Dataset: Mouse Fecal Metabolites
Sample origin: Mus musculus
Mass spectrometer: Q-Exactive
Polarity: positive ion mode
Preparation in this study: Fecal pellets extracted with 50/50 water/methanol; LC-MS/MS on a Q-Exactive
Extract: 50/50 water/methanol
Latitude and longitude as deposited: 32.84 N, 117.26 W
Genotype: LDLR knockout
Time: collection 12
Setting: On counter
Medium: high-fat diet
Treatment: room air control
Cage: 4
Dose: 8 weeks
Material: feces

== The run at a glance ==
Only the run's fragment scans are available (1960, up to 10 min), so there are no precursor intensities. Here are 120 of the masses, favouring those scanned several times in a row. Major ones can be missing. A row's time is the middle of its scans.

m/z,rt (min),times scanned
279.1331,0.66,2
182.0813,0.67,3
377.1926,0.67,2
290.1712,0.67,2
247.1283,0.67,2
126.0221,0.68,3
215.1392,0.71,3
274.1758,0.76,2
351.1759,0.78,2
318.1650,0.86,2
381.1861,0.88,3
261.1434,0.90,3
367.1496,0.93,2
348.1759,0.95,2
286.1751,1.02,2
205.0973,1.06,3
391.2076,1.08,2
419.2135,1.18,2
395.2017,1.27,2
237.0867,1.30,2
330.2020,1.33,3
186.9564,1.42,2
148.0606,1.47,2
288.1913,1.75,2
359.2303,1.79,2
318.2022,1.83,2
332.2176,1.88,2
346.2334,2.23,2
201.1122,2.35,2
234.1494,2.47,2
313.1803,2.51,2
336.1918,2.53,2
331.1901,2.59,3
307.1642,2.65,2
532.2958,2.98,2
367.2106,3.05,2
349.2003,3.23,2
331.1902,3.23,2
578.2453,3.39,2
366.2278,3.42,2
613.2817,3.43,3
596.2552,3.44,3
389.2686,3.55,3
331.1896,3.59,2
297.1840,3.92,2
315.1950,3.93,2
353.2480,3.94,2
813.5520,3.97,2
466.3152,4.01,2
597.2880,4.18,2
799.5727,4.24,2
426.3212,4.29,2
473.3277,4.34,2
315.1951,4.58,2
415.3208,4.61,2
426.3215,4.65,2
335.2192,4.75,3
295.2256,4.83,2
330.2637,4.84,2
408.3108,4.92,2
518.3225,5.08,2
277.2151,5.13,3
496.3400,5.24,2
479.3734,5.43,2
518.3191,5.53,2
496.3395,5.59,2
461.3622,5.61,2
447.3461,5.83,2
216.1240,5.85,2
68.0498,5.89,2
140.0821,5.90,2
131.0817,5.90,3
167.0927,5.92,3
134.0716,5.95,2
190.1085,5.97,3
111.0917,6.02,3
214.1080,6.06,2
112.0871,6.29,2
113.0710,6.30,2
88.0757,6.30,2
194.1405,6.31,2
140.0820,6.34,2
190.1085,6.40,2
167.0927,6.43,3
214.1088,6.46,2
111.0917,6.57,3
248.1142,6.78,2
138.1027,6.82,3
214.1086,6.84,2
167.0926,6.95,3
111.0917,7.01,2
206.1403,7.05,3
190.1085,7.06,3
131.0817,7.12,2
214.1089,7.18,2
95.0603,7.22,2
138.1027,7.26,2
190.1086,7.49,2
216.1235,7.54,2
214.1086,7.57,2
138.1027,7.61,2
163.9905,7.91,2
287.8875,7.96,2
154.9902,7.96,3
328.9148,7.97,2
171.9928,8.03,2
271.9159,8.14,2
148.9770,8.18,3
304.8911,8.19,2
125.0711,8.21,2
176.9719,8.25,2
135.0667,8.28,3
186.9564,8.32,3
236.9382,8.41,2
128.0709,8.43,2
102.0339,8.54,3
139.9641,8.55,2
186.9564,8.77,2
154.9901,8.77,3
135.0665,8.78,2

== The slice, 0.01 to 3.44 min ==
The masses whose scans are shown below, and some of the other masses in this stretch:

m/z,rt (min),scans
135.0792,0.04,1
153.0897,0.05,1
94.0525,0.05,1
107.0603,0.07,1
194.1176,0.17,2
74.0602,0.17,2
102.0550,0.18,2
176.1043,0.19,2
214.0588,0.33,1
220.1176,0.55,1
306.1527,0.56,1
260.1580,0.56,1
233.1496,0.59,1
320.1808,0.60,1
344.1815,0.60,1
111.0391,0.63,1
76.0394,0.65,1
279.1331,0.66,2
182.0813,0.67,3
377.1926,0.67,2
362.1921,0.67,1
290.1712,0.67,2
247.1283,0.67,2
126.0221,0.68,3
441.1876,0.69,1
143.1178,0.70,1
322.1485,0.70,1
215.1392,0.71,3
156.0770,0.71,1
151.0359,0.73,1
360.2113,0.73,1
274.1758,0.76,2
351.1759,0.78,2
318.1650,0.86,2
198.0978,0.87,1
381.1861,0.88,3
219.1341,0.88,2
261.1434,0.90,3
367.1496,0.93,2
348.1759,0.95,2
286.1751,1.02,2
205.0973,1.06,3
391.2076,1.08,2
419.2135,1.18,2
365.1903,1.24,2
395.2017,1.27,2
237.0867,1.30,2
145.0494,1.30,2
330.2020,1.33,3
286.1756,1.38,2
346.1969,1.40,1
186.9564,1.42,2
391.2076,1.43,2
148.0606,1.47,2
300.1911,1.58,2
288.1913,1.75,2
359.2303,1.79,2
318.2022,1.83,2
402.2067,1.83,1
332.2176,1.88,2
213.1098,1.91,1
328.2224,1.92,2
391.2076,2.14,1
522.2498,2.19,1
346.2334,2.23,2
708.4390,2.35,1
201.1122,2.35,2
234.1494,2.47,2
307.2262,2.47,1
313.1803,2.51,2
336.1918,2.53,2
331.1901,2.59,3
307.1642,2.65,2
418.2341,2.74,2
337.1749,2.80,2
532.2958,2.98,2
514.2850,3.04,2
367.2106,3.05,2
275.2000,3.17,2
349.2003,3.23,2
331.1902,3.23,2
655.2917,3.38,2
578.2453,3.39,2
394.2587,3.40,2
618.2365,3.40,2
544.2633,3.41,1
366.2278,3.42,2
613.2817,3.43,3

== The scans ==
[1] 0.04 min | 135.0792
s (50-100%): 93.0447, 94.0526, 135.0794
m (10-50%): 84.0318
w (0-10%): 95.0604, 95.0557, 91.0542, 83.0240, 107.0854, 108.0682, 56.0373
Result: Fragments with one fitting formula: 95.0604 C5H7N2+, 93.0447 C5H5N2+. No confident formula. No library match.

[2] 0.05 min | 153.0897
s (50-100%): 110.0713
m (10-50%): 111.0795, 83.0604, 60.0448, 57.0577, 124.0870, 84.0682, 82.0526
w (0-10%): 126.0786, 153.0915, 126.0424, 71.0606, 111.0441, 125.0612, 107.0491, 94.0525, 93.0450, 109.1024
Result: Reads as inorganic or metal-containing ion. This scan alone may not settle the call.

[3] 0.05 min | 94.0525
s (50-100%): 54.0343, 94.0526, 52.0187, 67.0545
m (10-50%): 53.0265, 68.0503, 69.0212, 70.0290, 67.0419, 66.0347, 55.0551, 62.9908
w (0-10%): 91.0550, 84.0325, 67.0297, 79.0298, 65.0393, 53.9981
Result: Mass differences fit HCN to 67.0419. Fragments with one fitting formula: 66.0347 C4H4N+, 54.0343 C3H4N+, 52.0187 C3H2N+. No confident formula. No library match.

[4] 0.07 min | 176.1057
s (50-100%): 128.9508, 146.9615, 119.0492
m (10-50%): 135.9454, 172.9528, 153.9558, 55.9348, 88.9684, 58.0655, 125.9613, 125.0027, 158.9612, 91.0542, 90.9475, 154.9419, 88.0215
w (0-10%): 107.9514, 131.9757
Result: Best ion formula, uncertain: C9H15NNaO+. Another ion of the same compound would help confirm this. Some main peaks are unassigned, so the spectrum may be mixed.

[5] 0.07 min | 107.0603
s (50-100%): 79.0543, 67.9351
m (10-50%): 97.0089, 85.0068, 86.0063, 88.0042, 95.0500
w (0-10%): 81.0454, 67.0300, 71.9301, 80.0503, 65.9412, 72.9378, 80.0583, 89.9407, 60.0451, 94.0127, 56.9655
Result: Best ion formula, uncertain: C6H7N2+.

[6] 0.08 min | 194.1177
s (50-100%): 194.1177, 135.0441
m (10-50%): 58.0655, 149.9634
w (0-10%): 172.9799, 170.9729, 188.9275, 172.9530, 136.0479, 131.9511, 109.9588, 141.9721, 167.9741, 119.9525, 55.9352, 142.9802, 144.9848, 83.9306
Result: The ion is C11H16NO2+. This scan alone may not settle the call.
Peak assignments: 194.1177 C11H16NO2+ precursor; 135.0441 C8H7O2+ (C3H9N lost); 58.0655 C3H8N+ (C8H8O2 lost)

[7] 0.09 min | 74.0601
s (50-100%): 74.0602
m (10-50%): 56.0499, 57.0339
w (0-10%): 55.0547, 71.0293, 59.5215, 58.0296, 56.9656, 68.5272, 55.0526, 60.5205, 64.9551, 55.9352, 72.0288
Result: C3H8NO+; most likely C3H7NO as [M+H]+. No structure assigned.
Peak assignments: 74.0602 C3H8NO+ precursor; 58.0296 C2H4NO+ (CH4 lost); 57.0339 C3H5O+ (NH3 lost); 56.0499 C3H6N+ (H2O lost)
Chance of each structure for C3H7NO [M+H]+: Propanamide, CCC(N)=O: 16%; Aminoacetone, CC(=O)CN: 12%; N-Methylacetamide, CNC(C)=O: 9%; Acetone oxime, CC(C)=NO: 6%; 3-Aminopropanal, NCCC=O: 4%; something else: 53%

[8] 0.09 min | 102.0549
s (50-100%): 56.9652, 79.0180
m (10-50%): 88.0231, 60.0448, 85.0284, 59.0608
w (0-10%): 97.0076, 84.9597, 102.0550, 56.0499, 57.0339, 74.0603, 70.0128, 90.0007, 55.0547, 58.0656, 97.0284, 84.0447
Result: Best ion formula, uncertain: C4H8NO2+. Some main peaks are unassigned, so the spectrum may be mixed.

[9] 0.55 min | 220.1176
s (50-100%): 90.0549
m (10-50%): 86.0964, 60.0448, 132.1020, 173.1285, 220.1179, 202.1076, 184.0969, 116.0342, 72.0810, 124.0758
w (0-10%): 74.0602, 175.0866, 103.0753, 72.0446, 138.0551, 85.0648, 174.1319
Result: [M+H]+ of C9H17NO5, probably pantothenic acid, CC(C)(CO)C(O)C(=O)NCCC(=O)O.
Peak assignments: 220.1179 C9H18NO5+ precursor; 202.1076 C9H16NO4+ (H2O lost); 184.0969 C9H14NO3+ (2 H2O lost); 138.0551 C7H8NO2+; 132.1020 C6H14NO2+ (C3H4O3 lost); 124.0758 C7H10NO+; 116.0342 C4H6NO3+ (C5H12O2 lost); 103.0753 C5H11O2+ (C4H7NO3 lost); 90.0549 C3H8NO2+ (C6H10O3 lost); 86.0964 C5H12N+ (C4H6O5 lost); 85.0648 C5H9O+ (C4H9NO4 lost); 74.0602 C3H8NO+ (C6H10O4 lost); 72.0810 C4H10N+ (C5H8O5 lost); 72.0446 C3H6NO+ (C6H12O4 lost); 60.0448 C2H6NO+ (C7H12O4 lost)
Chance of each structure for C9H17NO5 [M+H]+: pantothenic acid, CC(C)(CO)C(O)C(=O)NCCC(=O)O: 82%; something else: 18%

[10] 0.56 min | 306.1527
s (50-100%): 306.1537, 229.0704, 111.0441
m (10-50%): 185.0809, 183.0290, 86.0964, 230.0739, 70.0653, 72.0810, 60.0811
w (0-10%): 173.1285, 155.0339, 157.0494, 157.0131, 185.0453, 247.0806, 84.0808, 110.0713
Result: Best ion formula, uncertain: C13H24NO7+. This scan alone may not settle the call.
Peak assignments: 306.1537 C13H24NO7+ precursor; 247.0806 C10H15O7+ (C3H9N lost); 229.0704 C10H13O6+; 185.0809 C9H13O4+ (C4H11NO3 lost); 157.0494 C7H9O4+ (C6H15NO3 lost); 157.0131 C6H5O5+; 155.0339 C7H7O4+; 111.0441 C6H7O2+ (C7H17NO5 lost); 86.0964 C5H12N+; 84.0808 C5H10N+; 72.0810 C4H10N+; 70.0653 C4H8N+; 60.0811 C3H10N+

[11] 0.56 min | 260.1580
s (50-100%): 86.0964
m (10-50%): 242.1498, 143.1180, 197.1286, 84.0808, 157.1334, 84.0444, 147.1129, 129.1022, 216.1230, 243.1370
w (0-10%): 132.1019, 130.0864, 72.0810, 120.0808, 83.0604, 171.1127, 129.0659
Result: Fragments with one fitting formula: 147.1129 C6H15N2O2+, 86.0964 C5H12N+, 72.0810 C4H10N+. No confident formula. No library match.

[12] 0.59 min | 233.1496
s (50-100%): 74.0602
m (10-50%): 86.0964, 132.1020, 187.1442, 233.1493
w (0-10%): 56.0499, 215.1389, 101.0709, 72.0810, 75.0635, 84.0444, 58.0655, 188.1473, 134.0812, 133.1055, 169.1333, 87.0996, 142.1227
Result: C10H21N2O4+; most likely C10H20N2O4 as [M+H]+. No structure assigned.
Peak assignments: 233.1493 C10H21N2O4+ precursor; 215.1389 C10H19N2O3+ (H2O lost); 187.1442 C9H19N2O2+ (CH2O2 lost); 132.1020 C6H14NO2+ (C4H7NO2 lost); 101.0709 C4H9N2O+ (C6H12O3 lost); 86.0964 C5H12N+ (C5H9NO4 lost); 74.0602 C3H8NO+ (C7H13NO3 lost); 72.0810 C4H10N+ (C6H11NO4 lost); 56.0499 C3H6N+ (C7H15NO4 lost)

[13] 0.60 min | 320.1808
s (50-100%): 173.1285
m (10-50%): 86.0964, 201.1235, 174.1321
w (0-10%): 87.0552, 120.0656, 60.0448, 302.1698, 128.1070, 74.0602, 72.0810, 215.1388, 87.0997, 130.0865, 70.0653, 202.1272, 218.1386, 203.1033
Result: C13H26N3O6+; most likely C13H25N3O6 as [M+H]+. No structure assigned. Likely class: Polypeptides.
Peak assignments: 302.1698 C13H24N3O5+ (H2O lost); 201.1235 C9H17N2O3+ (C4H9NO3 lost); 173.1285 C8H17N2O2+ (C5H9NO4 lost); 128.1070 C7H14NO+ (C6H12N2O5 lost); 120.0656 C4H10NO3+; 87.0552 C3H7N2O+; 86.0964 C5H12N+; 74.0602 C3H8NO+; 72.0810 C4H10N+; 60.0448 C2H6NO+

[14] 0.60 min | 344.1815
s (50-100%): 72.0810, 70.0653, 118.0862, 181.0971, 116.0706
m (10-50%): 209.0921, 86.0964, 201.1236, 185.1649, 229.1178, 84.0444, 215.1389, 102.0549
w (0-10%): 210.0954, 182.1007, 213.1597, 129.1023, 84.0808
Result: Likely Glu-Val-Pro, CC(C)C(NC(=O)C(N)CCC(=O)O)C(=O)N1CCCC1C(=O)O or a close isomer (C15H25N3O6, [M+H]+).
Peak assignments: 229.1178 C10H17N2O4+ (C5H9NO2 lost); 215.1389 C10H19N2O3+ (C5H7NO3 lost); 213.1597 C11H21N2O2+ (C4H5NO4 lost); 209.0921 C10H13N2O3+ (C5H13NO3 lost); 201.1236 C9H17N2O3+ (C6H9NO3 lost); 185.1649 C10H21N2O+ (C5H5NO5 lost); 181.0971 C9H13N2O2+ (C6H13NO4 lost); 129.1023 C6H13N2O+; 118.0862 C5H12NO2+; 116.0706 C5H10NO2+; 102.0549 C4H8NO2+; 86.0964 C5H12N+; 84.0808 C5H10N+; 84.0444 C4H6NO+; 72.0810 C4H10N+; 70.0653 C4H8N+

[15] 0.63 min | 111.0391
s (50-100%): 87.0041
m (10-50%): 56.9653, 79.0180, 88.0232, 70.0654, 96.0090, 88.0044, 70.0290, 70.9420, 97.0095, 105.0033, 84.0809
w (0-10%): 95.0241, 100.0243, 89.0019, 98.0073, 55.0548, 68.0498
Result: No confident formula. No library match.

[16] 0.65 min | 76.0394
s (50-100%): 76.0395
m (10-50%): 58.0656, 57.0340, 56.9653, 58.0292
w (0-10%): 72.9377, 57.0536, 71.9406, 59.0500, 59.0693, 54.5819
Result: The ion is C2H6NO2+.

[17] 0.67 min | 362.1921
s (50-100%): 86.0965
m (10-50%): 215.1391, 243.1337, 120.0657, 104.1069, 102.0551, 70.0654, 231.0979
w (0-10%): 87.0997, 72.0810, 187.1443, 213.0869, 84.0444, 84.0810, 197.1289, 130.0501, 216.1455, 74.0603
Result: C15H28N3O7+; most likely C15H27N3O7 as [M+H]+. No structure assigned. Likely class: Polypeptides.
Peak assignments: 243.1337 C11H19N2O4+ (C4H9NO3 lost); 231.0979 C9H15N2O5+ (C6H13NO2 lost); 215.1391 C10H19N2O3+ (C5H9NO4 lost); 213.0869 C9H13N2O4+ (C6H15NO3 lost); 197.1289 C10H17N2O2+ (C5H11NO5 lost); 187.1443 C9H19N2O2+ (C6H9NO5 lost); 130.0501 C5H8NO3+; 120.0657 C4H10NO3+; 104.1069 C5H14NO+; 102.0551 C4H8NO2+; 86.0965 C5H12N+; 84.0810 C5H10N+; 84.0444 C4H6NO+; 74.0603 C3H8NO+; 72.0810 C4H10N+; 70.0654 C4H8N+
Chance of each structure for C15H27N3O7 [M+H]+: Leu-Glu-Thr, CC(C)CC(N)C(=O)NC(CCC(=O)O)C(=O)NC(C(=O)O)C(C)O: 9%; Ile-Glu-Thr, CCC(C)C(N)C(=O)NC(CCC(=O)O)C(=O)NC(C(=O)O)C(C)O: 5%; Leu-Thr-Glu, CC(C)CC(N)C(=O)NC(C(=O)NC(CCC(=O)O)C(=O)O)C(C)O: 4%; something else: 82%

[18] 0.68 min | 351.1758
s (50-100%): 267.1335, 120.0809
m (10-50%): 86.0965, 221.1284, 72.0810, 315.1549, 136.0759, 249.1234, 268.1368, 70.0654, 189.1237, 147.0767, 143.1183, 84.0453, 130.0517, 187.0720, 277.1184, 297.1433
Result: C14H27N2O8+; most likely C14H26N2O8 as [M+H]+. No structure assigned. Likely class: Carboxylic acids and derivatives.
Peak assignments: 315.1549 C14H23N2O6+ (2 H2O lost); 297.1433 C14H21N2O5+ (3 H2O lost); 267.1335 C13H19N2O4+; 249.1234 C13H17N2O3+; 221.1284 C12H17N2O2+; 189.1237 C8H17N2O3+ (C6H10O5 lost); 187.0720 C7H11N2O4+ (C7H16O4 lost); 147.0767 C5H11N2O3+; 143.1183 C7H15N2O+; 136.0759 C8H10NO+; 130.0517 C8H6N2+•; 120.0809 C8H10N+; 86.0965 C5H12N+; 84.0453 C4H6NO+; 72.0810 C4H10N+; 70.0654 C4H8N+
Chance of each structure for C14H26N2O8 [M+H]+: CC(C)CC(NC(=O)CNCC(=O)C(O)C(O)C(O)CO)C(=O)O (in silico): 10%; CCC(C)C(NC(=O)CNCC(=O)C(O)C(O)C(O)CO)C(=O)O (in silico): 3%; something else: 87%

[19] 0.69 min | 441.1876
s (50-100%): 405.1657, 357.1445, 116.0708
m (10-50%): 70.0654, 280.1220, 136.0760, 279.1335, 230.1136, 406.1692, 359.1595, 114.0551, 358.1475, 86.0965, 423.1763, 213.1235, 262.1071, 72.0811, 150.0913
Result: Best ion formula, uncertain: C20H29N2O9+.
Peak assignments: 423.1763 C20H27N2O8+ (H2O lost); 405.1657 C20H25N2O7+ (2 H2O lost); 359.1595 C19H23N2O5+; 357.1445 C19H21N2O5+; 280.1220 C17H16N2O2+•; 279.1335 C14H19N2O4+ (C6H10O5 lost); 262.1071 C14H16NO4+ (C6H13NO5 lost); 213.1235 C10H17N2O3+; 150.0913 C9H12NO+; 136.0760 C8H10NO+; 116.0708 C5H10NO2+; 114.0551 C5H8NO2+; 86.0965 C5H12N+; 72.0811 C4H10N+; 70.0654 C4H8N+
Chance of each structure for C20H28N2O9 [M+H]+: O=C(CNC(Cc1ccc(O)cc1)C(=O)N1CCCC1C(=O)O)C(O)C(O)C(O)CO (in silico): 8%; NC(Cc1ccc(O)cc1)C(=O)N1CCCC1C(=O)OCC1OC(O)C(O)C(O)C1O: 5%; O=C(O)C1CCCN1C(=O)C(Cc1ccc(O)cc1)NCC1(O)OC(CO)C(O)C1O (in silico): 3%; something else: 84%

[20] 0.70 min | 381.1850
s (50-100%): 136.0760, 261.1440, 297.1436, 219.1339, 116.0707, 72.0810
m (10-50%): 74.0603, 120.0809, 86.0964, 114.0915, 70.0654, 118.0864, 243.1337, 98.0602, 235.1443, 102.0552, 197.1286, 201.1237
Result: C15H29N2O9+; most likely C15H28N2O9 as [M+H]+. No structure assigned. Likely class: Carboxylic acids and derivatives. This scan alone may not settle the call.
Peak assignments: 297.1436 C14H21N2O5+; 261.1440 C11H21N2O5+ (C4H8O4 lost); 243.1337 C11H19N2O4+ (C4H10O5 lost); 235.1443 C13H19N2O2+; 219.1339 C9H19N2O4+ (C6H10O5 lost); 201.1237 C9H17N2O3+ (C6H12O6 lost); 197.1286 C10H17N2O2+ (C5H12O7 lost); 136.0760 C8H10NO+; 120.0809 C8H10N+; 118.0864 C5H12NO2+; 116.0707 C5H10NO2+; 114.0915 C6H12NO+; 102.0552 C4H8NO2+; 98.0602 C5H8NO+; 86.0964 C5H12N+; 74.0603 C3H8NO+; 72.0810 C4H10N+; 70.0654 C4H8N+

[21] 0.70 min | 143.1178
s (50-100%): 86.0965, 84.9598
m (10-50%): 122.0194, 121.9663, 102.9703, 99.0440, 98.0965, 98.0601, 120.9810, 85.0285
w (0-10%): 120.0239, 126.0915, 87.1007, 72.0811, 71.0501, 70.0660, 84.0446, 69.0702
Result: Best ion formula, uncertain: C7H15N2O+. Some main peaks are unassigned, so the spectrum may be mixed.

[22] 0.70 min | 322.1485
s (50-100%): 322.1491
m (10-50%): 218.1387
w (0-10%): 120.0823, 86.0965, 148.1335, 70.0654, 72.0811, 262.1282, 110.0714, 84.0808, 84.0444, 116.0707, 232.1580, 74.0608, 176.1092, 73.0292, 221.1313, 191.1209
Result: C13H24NO8+; most likely C13H24NO8 as [M]+. No structure assigned.
Peak assignments: 322.1491 C13H24NO8+ precursor; 262.1282 C11H20NO6+ (C2H4O2 lost); 218.1387 C10H20NO4+ (C3H4O4 lost); 148.1335 C7H18NO2+ (C6H6O6 lost); 116.0707 C5H10NO2+; 86.0965 C5H12N+; 84.0808 C5H10N+; 84.0444 C4H6NO+; 74.0608 C3H8NO+; 73.0292 C3H5O2+; 72.0811 C4H10N+; 70.0654 C4H8N+
Chance of each structure for C13H24NO8 [M]+: C[N+](C)(C)CCOCCOC(=O)CC(O)(CC(=O)O)C(=O)O (in silico): 15%; something else: 85%

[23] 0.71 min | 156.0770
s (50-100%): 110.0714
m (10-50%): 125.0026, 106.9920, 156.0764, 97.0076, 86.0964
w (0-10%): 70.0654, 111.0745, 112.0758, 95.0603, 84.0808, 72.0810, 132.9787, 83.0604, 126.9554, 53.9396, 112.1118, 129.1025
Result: [M+H]+ of C6H9N3O2, probably histidine, NC(Cc1c[nH]cn1)C(=O)O. Likely class: Carboxylic acids and derivatives.
Peak assignments: 156.0764 C6H10N3O2+ precursor; 110.0714 C5H8N3+ histidine immonium; 95.0603 C5H7N2+ (CH3NO2 lost); 84.0808 C5H10N+ (CN2O2 lost); 70.0654 C4H8N+ (C2H2N2O2 lost)
Chance of each structure for C6H9N3O2 [M+H]+: histidine, NC(Cc1c[nH]cn1)C(=O)O: 77%; something else: 23%

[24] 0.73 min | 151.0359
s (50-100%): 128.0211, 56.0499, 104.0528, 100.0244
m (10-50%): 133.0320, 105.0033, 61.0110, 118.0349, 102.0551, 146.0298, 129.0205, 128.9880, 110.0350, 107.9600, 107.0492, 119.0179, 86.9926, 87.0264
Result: Likely magnesium adduct ion: MgC5H7N2O2+. This scan alone may not settle the call.

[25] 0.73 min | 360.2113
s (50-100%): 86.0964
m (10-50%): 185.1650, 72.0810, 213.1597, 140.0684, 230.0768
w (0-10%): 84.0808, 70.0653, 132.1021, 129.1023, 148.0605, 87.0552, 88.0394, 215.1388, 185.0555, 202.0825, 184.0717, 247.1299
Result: C16H30N3O6+; most likely C16H29N3O6 as [M+H]+. No structure assigned. Likely class: Polypeptides.
Peak assignments: 247.1299 C10H19N2O5+ (C6H11NO lost); 230.0768 C8H12N3O5+ (C8H18O lost); 215.1388 C10H19N2O3+ (C6H11NO3 lost); 213.1597 C11H21N2O2+ (C5H9NO4 lost); 202.0825 C7H12N3O4+ (C9H18O2 lost); 185.1650 C10H21N2O+ (C6H9NO5 lost); 185.0555 C7H9N2O4+ (C9H21NO2 lost); 184.0717 C7H10N3O3+ (C9H20O3 lost); 148.0605 C5H10NO4+; 132.1021 C6H14NO2+; 129.1023 C6H13N2O+; 88.0394 C3H6NO2+; 87.0552 C3H7N2O+; 86.0964 C5H12N+; 84.0808 C5H10N+; 72.0810 C4H10N+; 70.0653 C4H8N+
Chance of each structure for C16H29N3O6 [M+H]+: Val-Ile-Glu, CCC(C)C(NC(=O)C(N)C(C)C)C(=O)NC(CCC(=O)O)C(=O)O: 6%; Leu-Val-Glu, CC(C)CC(N)C(=O)NC(C(=O)NC(CCC(=O)O)C(=O)O)C(C)C: 4%; Ile-Val-Glu, CCC(C)C(N)C(=O)NC(C(=O)NC(CCC(=O)O)C(=O)O)C(C)C: 4%; something else: 86%

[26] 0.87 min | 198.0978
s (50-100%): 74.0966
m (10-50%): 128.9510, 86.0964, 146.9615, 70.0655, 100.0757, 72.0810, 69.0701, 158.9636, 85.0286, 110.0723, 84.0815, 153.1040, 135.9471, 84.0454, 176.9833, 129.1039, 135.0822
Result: Best ion formula, uncertain: C6H16NO6+. Another ion of the same compound would help confirm this.
Peak assignments: 85.0286 C4H5O2+; 69.0701 C5H9+

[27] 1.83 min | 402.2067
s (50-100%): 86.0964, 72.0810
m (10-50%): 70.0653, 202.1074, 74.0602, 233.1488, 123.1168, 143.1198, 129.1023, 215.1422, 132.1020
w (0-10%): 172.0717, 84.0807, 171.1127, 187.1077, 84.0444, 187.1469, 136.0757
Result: Fragments with one fitting formula: 123.1168 C9H15+, 86.0964 C5H12N+, 84.0807 C5H10N+, 84.0444 C4H6NO+, 74.0602 C3H8NO+, 72.0810 C4H10N+, 70.0653 C4H8N+. No confident formula. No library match.

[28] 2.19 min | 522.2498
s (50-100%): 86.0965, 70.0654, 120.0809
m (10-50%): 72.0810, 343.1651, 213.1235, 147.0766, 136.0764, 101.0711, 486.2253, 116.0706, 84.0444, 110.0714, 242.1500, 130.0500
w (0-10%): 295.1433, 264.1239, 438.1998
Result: Fragments with one fitting formula: 147.0766 C5H11N2O3+, 136.0764 C8H10NO+, 130.0500 C5H8NO3+, 120.0809 C8H10N+, 116.0706 C5H10NO2+, 101.0711 C4H9N2O+, 86.0965 C5H12N+, 84.0444 C4H6NO+, 72.0810 C4H10N+, 70.0654 C4H8N+. No confident formula. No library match.

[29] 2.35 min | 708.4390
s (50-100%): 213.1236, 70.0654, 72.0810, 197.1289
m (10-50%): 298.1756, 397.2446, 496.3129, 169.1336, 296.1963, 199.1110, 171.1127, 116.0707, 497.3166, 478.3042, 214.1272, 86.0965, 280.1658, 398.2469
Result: Fragments with one fitting formula: 116.0707 C5H10NO2+, 86.0965 C5H12N+, 72.0810 C4H10N+, 70.0654 C4H8N+. No confident formula. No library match.

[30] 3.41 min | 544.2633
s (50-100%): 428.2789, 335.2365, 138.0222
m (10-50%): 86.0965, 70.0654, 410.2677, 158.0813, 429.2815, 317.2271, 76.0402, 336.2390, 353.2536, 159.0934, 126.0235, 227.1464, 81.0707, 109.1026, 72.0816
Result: Fragments with one fitting formula: 86.0965 C5H12N+, 81.0707 C6H9+, 76.0402 C2H6NO2+, 72.0816 C4H10N+, 70.0654 C4H8N+. No confident formula. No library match.

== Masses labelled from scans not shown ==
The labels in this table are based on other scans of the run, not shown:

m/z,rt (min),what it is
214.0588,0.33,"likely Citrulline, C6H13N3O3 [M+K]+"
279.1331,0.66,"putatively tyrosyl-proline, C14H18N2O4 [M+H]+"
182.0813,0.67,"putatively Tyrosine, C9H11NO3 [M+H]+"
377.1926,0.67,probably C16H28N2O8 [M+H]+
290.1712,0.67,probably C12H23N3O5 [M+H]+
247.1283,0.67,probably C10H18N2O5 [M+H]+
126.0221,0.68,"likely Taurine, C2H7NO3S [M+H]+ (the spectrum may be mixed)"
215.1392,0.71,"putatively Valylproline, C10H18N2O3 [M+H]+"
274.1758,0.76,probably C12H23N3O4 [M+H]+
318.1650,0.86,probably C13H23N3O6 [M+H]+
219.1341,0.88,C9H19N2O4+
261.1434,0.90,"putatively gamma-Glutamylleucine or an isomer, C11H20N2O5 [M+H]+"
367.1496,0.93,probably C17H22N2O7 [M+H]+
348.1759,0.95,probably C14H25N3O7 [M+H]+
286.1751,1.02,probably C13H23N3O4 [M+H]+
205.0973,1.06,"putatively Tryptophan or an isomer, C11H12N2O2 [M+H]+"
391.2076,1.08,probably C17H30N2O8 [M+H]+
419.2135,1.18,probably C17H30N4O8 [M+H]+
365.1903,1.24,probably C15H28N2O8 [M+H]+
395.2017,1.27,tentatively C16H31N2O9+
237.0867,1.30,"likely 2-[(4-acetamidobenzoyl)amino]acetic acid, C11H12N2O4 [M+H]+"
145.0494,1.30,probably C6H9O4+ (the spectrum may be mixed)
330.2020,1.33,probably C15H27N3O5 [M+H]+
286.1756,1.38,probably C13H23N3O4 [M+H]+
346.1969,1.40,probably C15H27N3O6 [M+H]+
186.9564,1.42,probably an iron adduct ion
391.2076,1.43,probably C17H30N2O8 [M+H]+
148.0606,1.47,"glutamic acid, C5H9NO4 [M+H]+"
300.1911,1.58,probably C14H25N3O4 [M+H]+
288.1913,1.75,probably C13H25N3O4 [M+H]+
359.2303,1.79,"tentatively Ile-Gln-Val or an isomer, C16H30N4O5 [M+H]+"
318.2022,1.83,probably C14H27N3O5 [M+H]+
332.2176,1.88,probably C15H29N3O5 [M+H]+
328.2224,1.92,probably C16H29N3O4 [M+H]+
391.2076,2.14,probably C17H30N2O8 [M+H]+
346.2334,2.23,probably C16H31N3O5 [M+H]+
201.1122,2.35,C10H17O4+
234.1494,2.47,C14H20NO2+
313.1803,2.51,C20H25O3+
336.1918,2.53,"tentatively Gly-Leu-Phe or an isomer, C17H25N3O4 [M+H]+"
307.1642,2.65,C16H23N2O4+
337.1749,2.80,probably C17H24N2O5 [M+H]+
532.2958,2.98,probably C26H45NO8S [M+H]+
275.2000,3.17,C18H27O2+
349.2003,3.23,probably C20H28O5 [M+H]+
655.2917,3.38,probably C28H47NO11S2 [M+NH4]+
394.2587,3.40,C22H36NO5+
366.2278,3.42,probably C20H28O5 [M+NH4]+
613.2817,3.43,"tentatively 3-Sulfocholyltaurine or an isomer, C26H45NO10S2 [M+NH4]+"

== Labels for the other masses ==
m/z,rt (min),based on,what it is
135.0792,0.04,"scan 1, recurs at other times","unassigned (perhaps background, or a peak's tail)"
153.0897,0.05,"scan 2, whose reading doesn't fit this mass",unassigned
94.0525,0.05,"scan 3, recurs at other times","unassigned (perhaps background, or a peak's tail)"
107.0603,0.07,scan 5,tentatively C6H7N2+
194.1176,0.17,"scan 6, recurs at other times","probably C11H16NO2+ (perhaps background, or a peak's tail)"
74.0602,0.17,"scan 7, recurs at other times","probably C3H7NO [M+H]+ (perhaps background, or a peak's tail)"
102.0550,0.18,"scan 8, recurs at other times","tentatively C4H8NO2+ (the spectrum may be mixed) (perhaps background, or a peak's tail)"
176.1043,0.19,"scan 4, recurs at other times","tentatively C9H15NNaO+ (the spectrum may be mixed) (perhaps background, or a peak's tail)"
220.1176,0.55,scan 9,"likely pantothenic acid, C9H17NO5 [M+H]+"
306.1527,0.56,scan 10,tentatively C13H24NO7+
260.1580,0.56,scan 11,unassigned
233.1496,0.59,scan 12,probably C10H20N2O4 [M+H]+
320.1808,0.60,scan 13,probably C13H25N3O6 [M+H]+
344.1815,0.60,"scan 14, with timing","likely Glu-Val-Pro or an isomer, C15H25N3O6 [M+H]+, though it may just be [M+H-H2O]+ of the molecule that gives 362.1921 (C15H27N3O7)"
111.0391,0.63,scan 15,unassigned
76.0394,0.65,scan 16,probably C2H6NO2+
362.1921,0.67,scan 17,probably C15H27N3O7 [M+H]+
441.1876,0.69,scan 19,tentatively C20H29N2O9+
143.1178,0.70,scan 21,tentatively C7H15N2O+ (the spectrum may be mixed)
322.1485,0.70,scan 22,probably C13H24NO8 [M]+
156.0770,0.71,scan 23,"likely histidine, C6H9N3O2 [M+H]+"
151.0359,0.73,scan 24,probably a magnesium adduct ion
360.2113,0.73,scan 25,probably C16H29N3O6 [M+H]+
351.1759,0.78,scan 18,probably C14H26N2O8 [M+H]+
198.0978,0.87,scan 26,tentatively C6H16NO6+
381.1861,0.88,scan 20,probably C15H28N2O9 [M+H]+
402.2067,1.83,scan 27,unassigned
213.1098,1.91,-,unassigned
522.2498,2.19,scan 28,unassigned
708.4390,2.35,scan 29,unassigned
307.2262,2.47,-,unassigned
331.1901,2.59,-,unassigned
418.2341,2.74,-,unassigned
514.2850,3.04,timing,probably [M+H-H2O]+ of the molecule that gives 532.2958 (C26H45NO8S)
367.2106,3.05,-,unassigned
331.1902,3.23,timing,probably [M+H-H2O]+ of the molecule that gives 349.2003 (C20H28O5)
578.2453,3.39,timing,probably [M+H-H2O]+ of the molecule that gives 613.2817 (tentatively 3-Sulfocholyltaurine or an isomer)
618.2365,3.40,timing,probably [M+Na]+ of the molecule that gives 613.2817 (tentatively 3-Sulfocholyltaurine or an isomer)
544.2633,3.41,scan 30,unassigned

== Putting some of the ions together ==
- At 2.98 min, 2 masses probably come from one molecule, C26H45NO8S: 532.2958 [M+H]+ and 514.2850 [M+H-H2O]+.
- At 3.23 min, 2 masses probably come from one molecule, C20H28O5: 349.2003 [M+H]+ and 331.1902 [M+H-H2O]+.
- At 3.43 min, 3 masses probably come from one molecule, tentatively 3-Sulfocholyltaurine or an isomer (C26H45NO10S2): 613.2817 [M+NH4]+, 618.2365 [M+Na]+ and 578.2453 [M+H-H2O]+.